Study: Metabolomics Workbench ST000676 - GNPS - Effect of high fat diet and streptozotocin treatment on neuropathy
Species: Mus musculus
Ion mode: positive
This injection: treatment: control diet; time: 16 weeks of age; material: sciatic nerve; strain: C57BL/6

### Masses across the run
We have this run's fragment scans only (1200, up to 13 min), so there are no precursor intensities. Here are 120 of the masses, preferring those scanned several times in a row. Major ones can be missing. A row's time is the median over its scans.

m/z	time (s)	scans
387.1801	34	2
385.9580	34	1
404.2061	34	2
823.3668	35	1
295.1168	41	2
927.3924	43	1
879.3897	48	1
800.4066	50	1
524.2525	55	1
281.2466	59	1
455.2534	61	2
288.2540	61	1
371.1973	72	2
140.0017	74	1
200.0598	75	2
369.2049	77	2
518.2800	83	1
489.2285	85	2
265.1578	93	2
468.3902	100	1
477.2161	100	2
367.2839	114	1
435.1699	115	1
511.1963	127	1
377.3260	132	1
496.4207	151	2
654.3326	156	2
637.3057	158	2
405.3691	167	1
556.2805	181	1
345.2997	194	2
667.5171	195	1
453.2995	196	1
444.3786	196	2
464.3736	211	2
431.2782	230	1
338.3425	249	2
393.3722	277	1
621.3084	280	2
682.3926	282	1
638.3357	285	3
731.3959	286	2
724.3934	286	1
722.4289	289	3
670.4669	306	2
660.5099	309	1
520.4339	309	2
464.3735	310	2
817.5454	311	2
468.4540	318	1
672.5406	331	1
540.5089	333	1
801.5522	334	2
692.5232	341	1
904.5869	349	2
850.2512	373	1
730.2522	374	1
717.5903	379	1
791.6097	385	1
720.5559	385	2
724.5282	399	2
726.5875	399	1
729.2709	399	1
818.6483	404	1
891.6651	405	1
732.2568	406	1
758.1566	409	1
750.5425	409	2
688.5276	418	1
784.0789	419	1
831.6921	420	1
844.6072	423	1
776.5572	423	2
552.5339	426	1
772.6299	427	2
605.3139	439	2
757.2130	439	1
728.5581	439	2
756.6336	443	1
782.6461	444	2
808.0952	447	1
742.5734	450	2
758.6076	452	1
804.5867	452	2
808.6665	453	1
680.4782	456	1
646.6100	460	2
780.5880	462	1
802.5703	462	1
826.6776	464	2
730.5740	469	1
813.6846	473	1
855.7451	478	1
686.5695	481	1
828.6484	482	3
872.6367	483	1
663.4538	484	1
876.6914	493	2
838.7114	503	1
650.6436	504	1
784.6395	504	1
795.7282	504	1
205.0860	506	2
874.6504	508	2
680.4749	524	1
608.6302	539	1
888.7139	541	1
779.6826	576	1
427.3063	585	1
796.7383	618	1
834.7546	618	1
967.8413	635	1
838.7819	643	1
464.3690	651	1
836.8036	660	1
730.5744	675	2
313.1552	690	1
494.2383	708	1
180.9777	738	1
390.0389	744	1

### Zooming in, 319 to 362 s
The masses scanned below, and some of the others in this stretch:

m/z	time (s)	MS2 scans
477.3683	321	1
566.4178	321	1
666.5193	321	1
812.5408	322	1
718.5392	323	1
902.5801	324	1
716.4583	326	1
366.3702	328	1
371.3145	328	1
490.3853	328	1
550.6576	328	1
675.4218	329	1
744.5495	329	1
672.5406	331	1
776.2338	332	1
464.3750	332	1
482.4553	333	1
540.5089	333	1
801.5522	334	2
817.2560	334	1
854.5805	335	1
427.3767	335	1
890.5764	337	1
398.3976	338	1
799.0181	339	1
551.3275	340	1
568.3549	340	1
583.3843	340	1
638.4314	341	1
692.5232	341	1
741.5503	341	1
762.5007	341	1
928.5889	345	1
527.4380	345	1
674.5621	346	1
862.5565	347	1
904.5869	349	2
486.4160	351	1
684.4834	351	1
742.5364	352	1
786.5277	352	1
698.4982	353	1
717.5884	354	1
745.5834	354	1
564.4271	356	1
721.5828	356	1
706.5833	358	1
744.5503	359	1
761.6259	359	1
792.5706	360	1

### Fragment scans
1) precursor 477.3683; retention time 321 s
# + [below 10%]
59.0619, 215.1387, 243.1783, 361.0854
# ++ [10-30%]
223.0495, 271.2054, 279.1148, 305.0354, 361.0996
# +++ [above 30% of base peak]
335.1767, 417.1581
The ion is C28H49N2O4+. Another ion of the same compound would help confirm this. Some main peaks are unassigned, so the spectrum may be mixed.

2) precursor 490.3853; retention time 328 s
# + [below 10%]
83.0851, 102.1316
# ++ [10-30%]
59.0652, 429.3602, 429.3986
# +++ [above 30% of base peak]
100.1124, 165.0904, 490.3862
Likely formula C30H51NO4 ([M+H]+, ion C30H52NO4+). (p = 0.80).
Peaks: 83.0851: C6H11+; 100.1124: C6H14N+; 165.0904: C10H13O2+; 429.3602: C28H47NO2+•; 429.3986: C29H51NO+•; 490.3862: precursor

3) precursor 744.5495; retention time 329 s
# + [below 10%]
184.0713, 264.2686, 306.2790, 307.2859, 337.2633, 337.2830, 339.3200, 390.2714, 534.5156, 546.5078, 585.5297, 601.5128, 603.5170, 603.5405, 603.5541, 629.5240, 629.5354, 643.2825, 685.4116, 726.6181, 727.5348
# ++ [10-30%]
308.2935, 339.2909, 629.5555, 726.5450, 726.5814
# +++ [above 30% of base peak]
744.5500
Best ion formula, uncertain: C41H79NO8P+. (p = 0.59).
Peaks: 264.2686: C18H34N+; 306.2790: C20H36NO+; 308.2935: C20H38NO+; 339.2909: C21H39O3+; 546.5078: C32H68NO5+; 629.5240: C37H74O5P+; 726.5450: C41H77NO7P+ loss of H2O; 744.5500: precursor

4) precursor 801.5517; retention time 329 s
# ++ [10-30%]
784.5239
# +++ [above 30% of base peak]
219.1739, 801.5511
[M+NH4]+ of C48H69N3O6; best candidate, uncertain: Irganox 3114, CC(C)(C)c1cc(Cn2c(=O)n(Cc3cc(C(C)(C)C)c(O)c(C(C)(C)C)c3)c(=O)n(Cc3cc(C(C)(C)C)c(O)c(C(C)(C)C)c3)c2=O)cc(C(C)(C)C)c1O. (p = 0.65). Likely class: Benzene and substituted derivatives.
Possible structures for C48H69N3O6 [M+NH4]+ (probability): Irganox 3114, CC(C)(C)c1cc(Cn2c(=O)n(Cc3cc(C(C)(C)C)c(O)c(C(C)(C)C)c3)c(=O)n(Cc3cc(C(C)(C)C)c(O)c(C(C)(C)C)c3)c2=O)cc(C(C)(C)C)c1O, p=0.65; something else, p=0.35
Peaks: 219.1739: C15H23O+; 784.5239: C48H70N3O6+ loss of NH3; 801.5511: precursor

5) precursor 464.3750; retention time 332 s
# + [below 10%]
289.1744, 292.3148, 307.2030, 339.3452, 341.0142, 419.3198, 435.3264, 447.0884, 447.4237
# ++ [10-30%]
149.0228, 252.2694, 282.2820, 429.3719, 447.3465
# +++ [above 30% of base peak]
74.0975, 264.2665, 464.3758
Best ion formula, uncertain: C28H50NO4+. A better scan would help confirm this.

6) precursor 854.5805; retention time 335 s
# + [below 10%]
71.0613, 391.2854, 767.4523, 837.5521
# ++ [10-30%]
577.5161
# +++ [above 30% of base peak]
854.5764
Losses from the precursor: NH3 to 837.5521. Fragments with one fitting formula: 71.0613 C3H7N2+.

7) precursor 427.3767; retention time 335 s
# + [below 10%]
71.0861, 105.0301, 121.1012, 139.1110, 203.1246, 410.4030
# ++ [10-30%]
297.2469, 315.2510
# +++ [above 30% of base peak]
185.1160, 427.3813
Candidate ion formulas, none certain: C26H51O4+, score 0.72. The first would be C26H50O4 as [M+H]+. If C26H51O4+: assigned ions: 315.2510 C18H35O4+, 185.1160 C10H17O3+, 139.1110 C9H15O+, 121.1012 C9H13+, 71.0861 C5H11+.

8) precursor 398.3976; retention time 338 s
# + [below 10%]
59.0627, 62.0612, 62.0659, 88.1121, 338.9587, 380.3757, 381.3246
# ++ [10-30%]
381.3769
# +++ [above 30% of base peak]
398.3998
Best ion formula, uncertain: C25H52NO2+.

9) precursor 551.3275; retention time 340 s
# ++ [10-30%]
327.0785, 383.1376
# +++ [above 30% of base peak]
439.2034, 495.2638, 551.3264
[M+H]+ of C34H47O4P; best candidate, uncertain: bis(2,4-ditert-butylphenyl) phenyl phosphate, CC(C)(C)c1ccc(OP(=O)(Oc2ccccc2)Oc2ccc(C(C)(C)C)cc2C(C)(C)C)c(C(C)(C)C)c1. (p = 0.55). Likely class: Organic phosphoric acids and derivatives.
Possible structures for C34H47O4P [M+H]+ (probability): bis(2,4-ditert-butylphenyl) phenyl phosphate, CC(C)(C)c1ccc(OP(=O)(Oc2ccccc2)Oc2ccc(C(C)(C)C)cc2C(C)(C)C)c(C(C)(C)C)c1, p=0.55; something else, p=0.45
Peaks: 327.0785: C18H16O4P+; 439.2034: C26H32O4P+; 495.2638: C30H40O4P+ loss of C4H8; 551.3264: precursor

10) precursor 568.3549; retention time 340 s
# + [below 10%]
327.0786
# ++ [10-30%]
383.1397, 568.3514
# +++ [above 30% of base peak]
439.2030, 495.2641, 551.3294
Elutes with scan 9, and together they fit one molecule, C34H47O4P, as [M+H]+ there and [M+NH4]+ here. So this ion is probably C34H51NO4P+.
Possible structures for C34H47O4P [M+NH4]+ (probability): bis(2,4-ditert-butylphenyl) phenyl phosphate, CC(C)(C)c1ccc(OP(=O)(Oc2ccccc2)Oc2ccc(C(C)(C)C)cc2C(C)(C)C)c(C(C)(C)C)c1, p=0.22; CC(C)(C)c1ccc(OP(=O)(Oc2ccc(C(C)(C)C)cc2)Oc2ccc(C(C)(C)C)cc2C(C)(C)C)cc1 (in silico), p=0.12; something else, p=0.66
Peaks: 327.0786: C18H16O4P+; 383.1397: C22H24O4P+; 439.2030: C26H32O4P+; 495.2641: C30H40O4P+ loss of C4H11N; 551.3294: C34H48O4P+ loss of NH3; 568.3514: precursor

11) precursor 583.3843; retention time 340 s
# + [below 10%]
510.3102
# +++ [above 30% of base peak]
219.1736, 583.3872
Best ion formula, uncertain: C33H51N4O5+. (p = 0.57).
Possible structures for C33H47N3O5 [M+NH4]+ (probability): CC(C)(C)c1cc(Cn2c(=O)[nH]c(=O)n(Cc3cc(C(C)(C)C)c(O)c(C(C)(C)C)c3)c2=O)cc(C(C)(C)C)c1O, p=0.27; something else, p=0.73
Peaks: 219.1736: C15H23O+; 583.3872: precursor

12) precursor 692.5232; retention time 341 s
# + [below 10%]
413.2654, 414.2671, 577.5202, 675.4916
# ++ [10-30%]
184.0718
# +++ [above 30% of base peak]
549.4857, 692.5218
Likely formula C37H71O8P ([M+NH4]+, ion C37H75NO8P+). (p = 0.92). Likely class: Glycerophospholipids.
Possible structures for C37H71O8P [M+NH4]+ (probability): CCCCCCCCC=CCCCCCCCC(=O)OC(COC(=O)CCCCCCCCCCCCC)COP(=O)(O)OCC, p=0.18; CCCCCCC=CCCCCCCCC(=O)OC(COC(=O)CCCCCCCCCCCCCCC)COP(=O)(O)OCC, p=0.15; CCCCCCCC=CCCCCCCCC(=O)OC(COC(=O)CCCCCCCCCCCCCC)COP(=O)(O)OCC, p=0.08; CCCCCCCCC=CCCCCCCCCCC(=O)OC(COC(=O)CCCCCCCCCCC)COP(=O)(O)OCC, p=0.04; CCCCCC=CCCCCCCCC(=O)OC(COC(=O)CCCCCCCCCCCCCCCC)COP(=O)(O)OCC, p=0.04; something else, p=0.51
Peaks: 413.2654: C19H42O7P+; 549.4857: C35H65O4+; 675.4916: C37H72O8P+ loss of NH3; 692.5218: precursor

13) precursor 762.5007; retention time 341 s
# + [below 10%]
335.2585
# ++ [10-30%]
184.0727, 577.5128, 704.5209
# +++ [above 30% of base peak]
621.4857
Best ion formula, uncertain: C43H73NO8P+.

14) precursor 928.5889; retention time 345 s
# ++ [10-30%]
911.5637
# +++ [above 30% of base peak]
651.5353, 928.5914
A weak lead: PI 40:6, C49H83O13P, [M+NH4]+. (p = 0.58).
Peaks: 911.5637: C49H84O13P+ loss of NH3; 928.5914: precursor

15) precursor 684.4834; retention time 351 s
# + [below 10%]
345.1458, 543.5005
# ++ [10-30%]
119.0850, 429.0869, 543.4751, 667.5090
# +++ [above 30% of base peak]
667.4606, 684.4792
Losses from the precursor: NH3 to 667.4606. Fragments with one fitting formula: 119.0850 C9H11+.

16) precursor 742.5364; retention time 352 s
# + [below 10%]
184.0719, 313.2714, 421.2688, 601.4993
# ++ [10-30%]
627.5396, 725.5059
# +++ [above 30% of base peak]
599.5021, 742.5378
[M+NH4]+ of C41H73O8P; a weak lead is CCCCCC=CCC=CCC=CCC=CCCCC(=O)OC(COC(=O)CCCCCCCCCCCCCCC)COP(=O)(O)OCC or something close to it. (p = 0.50). Likely class: Glycerophospholipids.
Peaks: 313.2714: C19H37O3+; 421.2688: C21H42O6P+; 599.5021: C39H67O4+; 742.5378: precursor

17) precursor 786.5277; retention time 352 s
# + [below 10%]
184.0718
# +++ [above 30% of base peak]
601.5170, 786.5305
Best ion formula, uncertain: C42H77NO10P+. (p = 0.68). Likely class: Glycerophospholipids.
Peaks: 601.5170: C39H69O4+; 786.5305: precursor

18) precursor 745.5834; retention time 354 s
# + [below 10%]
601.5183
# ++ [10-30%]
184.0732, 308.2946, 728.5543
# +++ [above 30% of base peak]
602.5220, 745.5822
Best ion formula, uncertain: C41H82N2O7P+.

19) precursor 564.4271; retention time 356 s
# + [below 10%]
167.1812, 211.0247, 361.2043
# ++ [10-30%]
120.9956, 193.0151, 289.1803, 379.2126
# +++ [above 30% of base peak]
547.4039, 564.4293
[M+NH4]+ of C30H58O6S; a weak lead is Propanoic acid, 3,3'-sulfonylbis-, didodecyl ester, CCCCCCCCCCCCOC(=O)CCS(=O)(=O)CCC(=O)OCCCCCCCCCCCC or something close to it. (p = 0.61).
Peaks: 120.9956: C3H5O3S+; 289.1803: C18H25O3+; 379.2126: C18H35O6S+; 547.4039: C30H59O6S+ loss of NH3; 564.4293: precursor

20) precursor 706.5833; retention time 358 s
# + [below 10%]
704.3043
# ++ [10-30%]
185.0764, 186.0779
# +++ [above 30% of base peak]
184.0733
Candidate ion formulas, none certain: C38H81N3O6P+, score 0.54. The first would be C38H80N3O6P as [M+H]+.

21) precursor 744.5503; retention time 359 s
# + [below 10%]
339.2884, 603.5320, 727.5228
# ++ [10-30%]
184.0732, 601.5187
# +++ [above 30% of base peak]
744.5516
Best ion formula, uncertain: C41H79NO8P+. (p = 0.77). Likely class: Glycerophospholipids.
Peaks: 184.0732: C5H15NO4P+; 339.2884: C21H39O3+; 601.5187: C39H69O4+; 603.5320: C39H71O4+; 727.5228: C41H76O8P+ loss of NH3; 744.5516: precursor

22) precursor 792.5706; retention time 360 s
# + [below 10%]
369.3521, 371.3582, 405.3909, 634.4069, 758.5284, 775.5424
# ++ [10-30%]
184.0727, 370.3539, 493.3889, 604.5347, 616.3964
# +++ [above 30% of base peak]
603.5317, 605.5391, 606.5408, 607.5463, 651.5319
Best ion formula, uncertain: C42H83NO10P+. A better scan would help confirm this. (p = 0.66).
Peaks: 184.0727: C5H15NO4P+; 369.3521: C27H45+; 493.3889: C30H53O5+; 603.5317: C39H71O4+; 634.4069: C32H61NO9P+; 651.5319: C36H76O7P+; 758.5284: C41H77NO9P+; 775.5424: C42H80O10P+ loss of NH3

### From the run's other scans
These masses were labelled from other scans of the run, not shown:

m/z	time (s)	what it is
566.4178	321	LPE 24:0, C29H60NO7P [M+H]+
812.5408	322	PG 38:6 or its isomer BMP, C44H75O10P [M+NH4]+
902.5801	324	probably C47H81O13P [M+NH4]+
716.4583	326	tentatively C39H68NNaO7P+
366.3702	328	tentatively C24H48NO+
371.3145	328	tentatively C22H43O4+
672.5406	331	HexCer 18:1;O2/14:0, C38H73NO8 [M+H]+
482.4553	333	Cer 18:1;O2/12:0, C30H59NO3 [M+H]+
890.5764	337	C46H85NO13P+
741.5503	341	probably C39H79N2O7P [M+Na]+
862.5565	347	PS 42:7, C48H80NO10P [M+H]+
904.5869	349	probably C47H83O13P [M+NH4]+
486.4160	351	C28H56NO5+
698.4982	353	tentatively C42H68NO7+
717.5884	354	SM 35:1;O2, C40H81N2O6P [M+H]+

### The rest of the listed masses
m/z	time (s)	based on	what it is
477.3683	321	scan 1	probably C28H49N2O4+ (the spectrum may be mixed)
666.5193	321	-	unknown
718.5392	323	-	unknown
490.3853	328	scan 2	probably C30H51NO4 [M+H]+
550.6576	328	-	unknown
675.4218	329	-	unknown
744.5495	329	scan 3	tentatively C41H79NO8P+
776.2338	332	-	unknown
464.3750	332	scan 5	tentatively C28H50NO4+
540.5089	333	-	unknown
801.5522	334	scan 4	tentatively Irganox 3114, C48H69N3O6 [M+NH4]+, usually a lab contaminant
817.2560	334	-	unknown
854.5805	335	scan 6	unknown
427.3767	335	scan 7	unknown
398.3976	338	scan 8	tentatively C25H52NO2+
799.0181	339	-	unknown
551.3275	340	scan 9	tentatively bis(2,4-ditert-butylphenyl) phenyl phosphate, C34H47O4P [M+H]+, usually a lab contaminant
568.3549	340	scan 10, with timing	probably [M+NH4]+ of the molecule that gives 551.3275 (tentatively bis(2,4-ditert-butylphenyl) phenyl phosphate), usually a lab contaminant
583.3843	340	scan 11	tentatively C33H51N4O5+
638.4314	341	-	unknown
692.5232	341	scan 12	probably C37H71O8P [M+NH4]+
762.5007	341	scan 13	tentatively C43H73NO8P+
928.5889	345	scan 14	tentatively PI 40:6, C49H83O13P [M+NH4]+
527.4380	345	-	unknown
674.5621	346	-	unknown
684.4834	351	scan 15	unknown
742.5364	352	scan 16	tentatively CCCCCC=CCC=CCC=CCC=CCCCC(=O)OC(COC(=O)CCCCCCCCCCCCCCC)COP(=O)(O)OCC or an isomer, C41H73O8P [M+NH4]+
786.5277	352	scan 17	tentatively C42H77NO10P+
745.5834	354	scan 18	tentatively C41H82N2O7P+
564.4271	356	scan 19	tentatively Propanoic acid, 3,3'-sulfonylbis-, didodecyl ester or an isomer, C30H58O6S [M+NH4]+, usually a lab contaminant
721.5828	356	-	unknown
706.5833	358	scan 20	unknown
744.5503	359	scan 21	tentatively C41H79NO8P+
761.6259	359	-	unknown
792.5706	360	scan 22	tentatively C42H83NO10P+

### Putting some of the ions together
- At 340 s, 2 masses probably come from one molecule, tentatively bis(2,4-ditert-butylphenyl) phenyl phosphate (C34H47O4P), usually a lab contaminant: 551.3275 [M+H]+ and 568.3549 [M+NH4]+.